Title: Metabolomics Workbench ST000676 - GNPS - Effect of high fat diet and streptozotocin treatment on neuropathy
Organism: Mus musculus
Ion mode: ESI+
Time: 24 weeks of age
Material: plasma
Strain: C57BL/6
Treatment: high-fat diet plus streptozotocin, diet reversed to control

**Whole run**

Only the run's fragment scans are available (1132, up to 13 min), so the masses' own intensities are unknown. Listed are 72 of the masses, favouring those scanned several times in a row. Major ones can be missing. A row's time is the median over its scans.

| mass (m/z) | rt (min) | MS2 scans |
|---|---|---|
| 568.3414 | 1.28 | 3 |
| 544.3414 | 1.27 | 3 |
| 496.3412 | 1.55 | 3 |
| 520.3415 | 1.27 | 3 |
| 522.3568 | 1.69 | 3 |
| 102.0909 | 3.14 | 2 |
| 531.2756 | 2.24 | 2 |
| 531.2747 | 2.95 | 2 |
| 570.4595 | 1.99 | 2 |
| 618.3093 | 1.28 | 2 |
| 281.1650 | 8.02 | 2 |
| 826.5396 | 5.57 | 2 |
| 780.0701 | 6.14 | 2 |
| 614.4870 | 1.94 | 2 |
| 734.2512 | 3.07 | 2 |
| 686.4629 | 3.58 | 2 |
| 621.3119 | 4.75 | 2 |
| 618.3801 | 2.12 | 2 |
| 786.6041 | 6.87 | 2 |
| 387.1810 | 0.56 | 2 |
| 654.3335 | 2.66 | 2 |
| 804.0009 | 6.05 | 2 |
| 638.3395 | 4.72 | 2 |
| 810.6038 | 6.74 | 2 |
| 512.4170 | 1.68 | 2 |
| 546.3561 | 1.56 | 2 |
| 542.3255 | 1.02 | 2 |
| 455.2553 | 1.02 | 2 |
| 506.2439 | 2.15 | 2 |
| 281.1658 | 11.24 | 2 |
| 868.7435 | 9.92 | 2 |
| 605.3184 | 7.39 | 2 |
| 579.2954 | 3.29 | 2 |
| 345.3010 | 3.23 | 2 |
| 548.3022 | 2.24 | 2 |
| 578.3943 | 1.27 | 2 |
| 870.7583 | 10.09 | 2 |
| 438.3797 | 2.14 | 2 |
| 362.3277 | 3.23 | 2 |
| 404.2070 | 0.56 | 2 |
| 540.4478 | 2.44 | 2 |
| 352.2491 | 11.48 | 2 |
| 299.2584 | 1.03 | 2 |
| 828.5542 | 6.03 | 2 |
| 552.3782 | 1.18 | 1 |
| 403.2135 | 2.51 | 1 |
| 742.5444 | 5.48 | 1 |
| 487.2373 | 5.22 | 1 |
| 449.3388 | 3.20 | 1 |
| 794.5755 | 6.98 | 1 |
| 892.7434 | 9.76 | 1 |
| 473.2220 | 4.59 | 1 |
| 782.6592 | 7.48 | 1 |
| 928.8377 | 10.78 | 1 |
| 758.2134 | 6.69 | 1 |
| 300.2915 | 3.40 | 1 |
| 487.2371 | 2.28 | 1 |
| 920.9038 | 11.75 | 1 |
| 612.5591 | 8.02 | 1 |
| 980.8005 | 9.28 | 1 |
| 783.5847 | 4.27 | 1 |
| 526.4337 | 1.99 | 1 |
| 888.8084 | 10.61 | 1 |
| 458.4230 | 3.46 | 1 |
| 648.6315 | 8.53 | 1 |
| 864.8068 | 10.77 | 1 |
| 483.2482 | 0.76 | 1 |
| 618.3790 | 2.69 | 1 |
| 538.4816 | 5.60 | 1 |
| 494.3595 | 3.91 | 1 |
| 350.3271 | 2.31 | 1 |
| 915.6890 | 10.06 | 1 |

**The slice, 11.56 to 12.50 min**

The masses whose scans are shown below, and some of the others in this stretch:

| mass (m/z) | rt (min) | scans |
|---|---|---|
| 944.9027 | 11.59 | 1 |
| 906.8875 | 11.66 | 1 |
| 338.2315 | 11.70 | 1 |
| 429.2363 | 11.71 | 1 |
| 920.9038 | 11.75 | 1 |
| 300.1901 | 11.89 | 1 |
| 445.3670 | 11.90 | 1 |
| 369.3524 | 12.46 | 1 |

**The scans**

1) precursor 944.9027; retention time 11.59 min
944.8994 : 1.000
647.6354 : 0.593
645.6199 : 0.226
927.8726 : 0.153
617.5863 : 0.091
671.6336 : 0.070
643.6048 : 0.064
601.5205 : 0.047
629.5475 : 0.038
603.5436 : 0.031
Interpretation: Ion formula probably C61H118NO5+.
Peak formulas, by exact mass:
617.5863 C41H77O3+
643.6048 C43H79O3+
645.6199 C43H81O3+
647.6354 C43H83O3+
671.6336 C45H83O3+
927.8726 C61H115O5+ (NH3 lost)
944.8994 C61H118NO5+ (precursor)

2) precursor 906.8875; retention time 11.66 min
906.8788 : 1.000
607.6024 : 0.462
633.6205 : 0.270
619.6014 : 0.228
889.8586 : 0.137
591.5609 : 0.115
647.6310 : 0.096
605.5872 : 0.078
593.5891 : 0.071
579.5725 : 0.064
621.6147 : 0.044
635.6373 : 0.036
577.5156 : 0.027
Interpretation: Ion formula probably C58H116NO5+.
Peak formulas, by exact mass:
579.5725 C38H75O3+
593.5891 C39H77O3+
605.5872 C40H77O3+
607.6024 C40H79O3+
619.6014 C41H79O3+
621.6147 C41H81O3+
633.6205 C42H81O3+
647.6310 C43H83O3+
889.8586 C58H113O5+ (NH3 lost)
906.8788 C58H116NO5+ (precursor)

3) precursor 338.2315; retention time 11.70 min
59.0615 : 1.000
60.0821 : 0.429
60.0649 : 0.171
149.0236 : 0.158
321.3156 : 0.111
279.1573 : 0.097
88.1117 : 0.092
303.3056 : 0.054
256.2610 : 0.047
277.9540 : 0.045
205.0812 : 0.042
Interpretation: Low-mass fragments fit 88.1117 C5H14N+, 59.0615 C2H7N2+.

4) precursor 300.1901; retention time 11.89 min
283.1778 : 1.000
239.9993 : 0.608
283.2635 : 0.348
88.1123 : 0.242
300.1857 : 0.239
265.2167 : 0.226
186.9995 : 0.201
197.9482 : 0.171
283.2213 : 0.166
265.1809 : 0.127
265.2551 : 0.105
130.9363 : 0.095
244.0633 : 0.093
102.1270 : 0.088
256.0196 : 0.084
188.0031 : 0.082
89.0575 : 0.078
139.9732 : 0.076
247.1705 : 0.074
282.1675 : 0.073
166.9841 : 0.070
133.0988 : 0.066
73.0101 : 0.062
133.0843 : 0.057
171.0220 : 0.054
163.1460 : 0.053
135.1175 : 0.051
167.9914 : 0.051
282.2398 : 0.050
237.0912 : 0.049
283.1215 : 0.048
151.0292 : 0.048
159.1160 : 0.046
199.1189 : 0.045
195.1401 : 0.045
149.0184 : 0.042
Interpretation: Low-mass fragments fit 135.1175 C10H15+, 102.1270 C6H16N+, 88.1123 C5H14N+.

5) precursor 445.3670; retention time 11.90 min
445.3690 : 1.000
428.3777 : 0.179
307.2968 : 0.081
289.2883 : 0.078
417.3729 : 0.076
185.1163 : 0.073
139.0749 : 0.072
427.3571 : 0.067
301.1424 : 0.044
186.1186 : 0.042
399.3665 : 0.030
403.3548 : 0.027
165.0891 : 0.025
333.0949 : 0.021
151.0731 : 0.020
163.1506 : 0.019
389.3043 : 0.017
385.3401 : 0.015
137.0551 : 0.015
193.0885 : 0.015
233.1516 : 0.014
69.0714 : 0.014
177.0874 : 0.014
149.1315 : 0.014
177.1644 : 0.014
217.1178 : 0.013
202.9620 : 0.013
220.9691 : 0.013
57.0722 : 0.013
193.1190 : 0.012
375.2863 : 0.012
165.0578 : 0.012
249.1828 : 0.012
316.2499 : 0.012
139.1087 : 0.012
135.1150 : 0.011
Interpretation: Ion formula probably C29H49O3+. A better scan would help confirm this.
Peak formulas, by exact mass:
139.0749 C8H11O2+
149.1315 C11H17+
177.1644 C13H21+
185.1163 C10H17O3+
233.1516 C15H21O2+
249.1828 C16H25O2+
289.2883 C21H37+
307.2968 C21H39O+
375.2863 C24H39O3+ (C5H10 lost)
389.3043 C25H41O3+ (C4H8 lost)
403.3548 C27H47O2+ (C2H2O lost)
417.3729 C28H49O2+ (CO lost)
427.3571 C29H47O2+ (H2O lost)
445.3690 C29H49O3+ (precursor)

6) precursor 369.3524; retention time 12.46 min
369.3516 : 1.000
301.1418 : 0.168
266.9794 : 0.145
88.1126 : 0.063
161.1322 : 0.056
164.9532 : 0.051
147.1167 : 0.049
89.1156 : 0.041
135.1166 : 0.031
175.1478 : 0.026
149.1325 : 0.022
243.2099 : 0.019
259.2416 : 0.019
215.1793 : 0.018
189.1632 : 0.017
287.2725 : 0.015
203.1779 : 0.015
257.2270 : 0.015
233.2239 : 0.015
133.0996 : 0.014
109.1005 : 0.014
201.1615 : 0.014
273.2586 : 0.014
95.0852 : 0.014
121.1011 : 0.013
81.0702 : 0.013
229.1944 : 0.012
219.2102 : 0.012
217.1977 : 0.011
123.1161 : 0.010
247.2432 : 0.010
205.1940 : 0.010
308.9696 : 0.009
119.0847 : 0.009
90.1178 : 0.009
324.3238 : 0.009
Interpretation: Ion formula C27H45+; adduct and structure open.

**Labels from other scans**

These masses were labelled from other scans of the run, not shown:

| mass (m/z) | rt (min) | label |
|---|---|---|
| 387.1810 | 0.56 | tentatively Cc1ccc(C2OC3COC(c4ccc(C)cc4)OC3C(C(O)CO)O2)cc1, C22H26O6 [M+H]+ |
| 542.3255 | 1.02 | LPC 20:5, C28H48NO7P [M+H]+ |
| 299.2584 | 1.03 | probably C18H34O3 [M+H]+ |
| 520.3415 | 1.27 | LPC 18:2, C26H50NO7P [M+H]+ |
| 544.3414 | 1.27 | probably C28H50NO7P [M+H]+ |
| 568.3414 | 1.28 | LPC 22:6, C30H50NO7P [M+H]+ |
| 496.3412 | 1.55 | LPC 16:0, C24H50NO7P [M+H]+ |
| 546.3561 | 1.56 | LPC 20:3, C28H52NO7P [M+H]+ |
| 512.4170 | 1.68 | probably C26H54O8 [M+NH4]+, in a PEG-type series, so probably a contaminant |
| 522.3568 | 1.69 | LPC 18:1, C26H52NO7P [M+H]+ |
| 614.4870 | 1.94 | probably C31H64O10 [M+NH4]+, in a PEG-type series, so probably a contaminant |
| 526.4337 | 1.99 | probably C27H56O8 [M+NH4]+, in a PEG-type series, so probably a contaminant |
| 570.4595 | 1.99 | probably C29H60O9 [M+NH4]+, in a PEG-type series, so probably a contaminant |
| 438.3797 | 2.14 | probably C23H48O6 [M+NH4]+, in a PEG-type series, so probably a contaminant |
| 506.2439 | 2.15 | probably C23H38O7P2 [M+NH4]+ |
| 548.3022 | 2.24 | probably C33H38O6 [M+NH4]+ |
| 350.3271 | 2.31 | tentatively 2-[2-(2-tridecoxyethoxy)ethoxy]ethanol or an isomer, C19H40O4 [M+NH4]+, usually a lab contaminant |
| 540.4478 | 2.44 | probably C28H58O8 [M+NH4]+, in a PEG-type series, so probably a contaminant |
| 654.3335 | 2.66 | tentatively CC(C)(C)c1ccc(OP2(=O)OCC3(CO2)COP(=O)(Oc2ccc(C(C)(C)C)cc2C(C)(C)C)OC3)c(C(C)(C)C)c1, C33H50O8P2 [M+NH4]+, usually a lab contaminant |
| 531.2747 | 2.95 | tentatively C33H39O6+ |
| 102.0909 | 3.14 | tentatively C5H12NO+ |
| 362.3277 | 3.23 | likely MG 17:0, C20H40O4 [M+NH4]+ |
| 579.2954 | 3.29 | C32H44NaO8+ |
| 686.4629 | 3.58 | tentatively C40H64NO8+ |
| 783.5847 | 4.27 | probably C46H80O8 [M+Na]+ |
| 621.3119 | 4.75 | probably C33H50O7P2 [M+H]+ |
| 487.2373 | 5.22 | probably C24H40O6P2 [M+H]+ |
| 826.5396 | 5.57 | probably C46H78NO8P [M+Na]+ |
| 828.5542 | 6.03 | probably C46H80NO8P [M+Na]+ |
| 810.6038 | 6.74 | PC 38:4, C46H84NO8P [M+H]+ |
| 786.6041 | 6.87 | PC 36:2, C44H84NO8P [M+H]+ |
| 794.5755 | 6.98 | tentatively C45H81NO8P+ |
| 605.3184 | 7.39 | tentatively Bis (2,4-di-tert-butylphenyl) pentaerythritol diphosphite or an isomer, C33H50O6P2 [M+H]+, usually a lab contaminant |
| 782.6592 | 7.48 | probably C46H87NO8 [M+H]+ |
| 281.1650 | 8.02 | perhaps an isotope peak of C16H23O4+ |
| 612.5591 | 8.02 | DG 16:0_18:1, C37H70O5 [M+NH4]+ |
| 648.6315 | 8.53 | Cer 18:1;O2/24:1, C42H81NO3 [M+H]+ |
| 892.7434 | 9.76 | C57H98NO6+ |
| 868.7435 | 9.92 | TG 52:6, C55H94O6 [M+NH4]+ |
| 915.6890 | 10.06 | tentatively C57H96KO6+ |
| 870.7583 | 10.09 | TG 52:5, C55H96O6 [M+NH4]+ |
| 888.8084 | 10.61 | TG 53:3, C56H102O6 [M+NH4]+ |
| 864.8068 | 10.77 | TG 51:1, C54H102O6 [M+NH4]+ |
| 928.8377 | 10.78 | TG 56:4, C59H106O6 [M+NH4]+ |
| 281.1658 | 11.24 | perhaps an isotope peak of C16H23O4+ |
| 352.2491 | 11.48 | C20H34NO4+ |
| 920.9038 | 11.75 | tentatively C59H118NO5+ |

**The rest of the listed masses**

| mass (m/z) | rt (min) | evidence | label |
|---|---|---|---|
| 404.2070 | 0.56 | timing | probably [M+NH4]+ of the molecule that gives 387.1810 (C22H26O6) |
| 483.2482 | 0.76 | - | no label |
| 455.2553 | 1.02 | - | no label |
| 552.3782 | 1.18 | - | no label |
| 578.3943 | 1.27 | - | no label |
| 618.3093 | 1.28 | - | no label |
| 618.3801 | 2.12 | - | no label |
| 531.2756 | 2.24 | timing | probably [M+H]+ of the molecule that gives 548.3022 (C33H38O6) |
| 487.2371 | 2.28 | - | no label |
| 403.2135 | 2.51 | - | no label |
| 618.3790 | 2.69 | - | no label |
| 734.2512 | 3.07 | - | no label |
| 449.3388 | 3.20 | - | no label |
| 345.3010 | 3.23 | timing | probably [M+H]+ of the molecule that gives 362.3277 (likely MG 17:0) |
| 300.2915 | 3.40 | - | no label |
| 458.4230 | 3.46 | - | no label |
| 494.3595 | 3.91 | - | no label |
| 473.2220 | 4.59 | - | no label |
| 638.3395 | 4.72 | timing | probably [M+NH4]+ of the molecule that gives 621.3119 (C33H50O7P2) |
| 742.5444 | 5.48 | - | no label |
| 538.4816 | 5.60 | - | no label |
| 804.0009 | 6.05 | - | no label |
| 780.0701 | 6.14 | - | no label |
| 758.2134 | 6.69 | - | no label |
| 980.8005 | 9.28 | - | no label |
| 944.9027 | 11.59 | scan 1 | tentatively C61H118NO5+ |
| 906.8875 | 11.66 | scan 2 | tentatively C58H116NO5+ |
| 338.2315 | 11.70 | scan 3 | no label |
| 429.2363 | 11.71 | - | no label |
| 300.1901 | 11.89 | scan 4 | no label |
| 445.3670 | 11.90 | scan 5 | tentatively C29H49O3+ |
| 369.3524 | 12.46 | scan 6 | probably C27H45+ |

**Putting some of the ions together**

- At 0.56 min, 2 masses probably come from one molecule, tentatively Cc1ccc(C2OC3COC(c4ccc(C)cc4)OC3C(C(O)CO)O2)cc1 (C22H26O6): 387.1810 [M+H]+ and 404.2070 [M+NH4]+.
- At 2.24 min, 2 masses probably come from one molecule, C33H38O6: 548.3022 [M+NH4]+ and 531.2756 [M+H]+.
- At 3.23 min, 2 masses probably come from one molecule, likely MG 17:0 (C20H40O4): 362.3277 [M+NH4]+ and 345.3010 [M+H]+.
- At 4.75 min, 2 masses probably come from one molecule, C33H50O7P2: 621.3119 [M+H]+ and 638.3395 [M+NH4]+.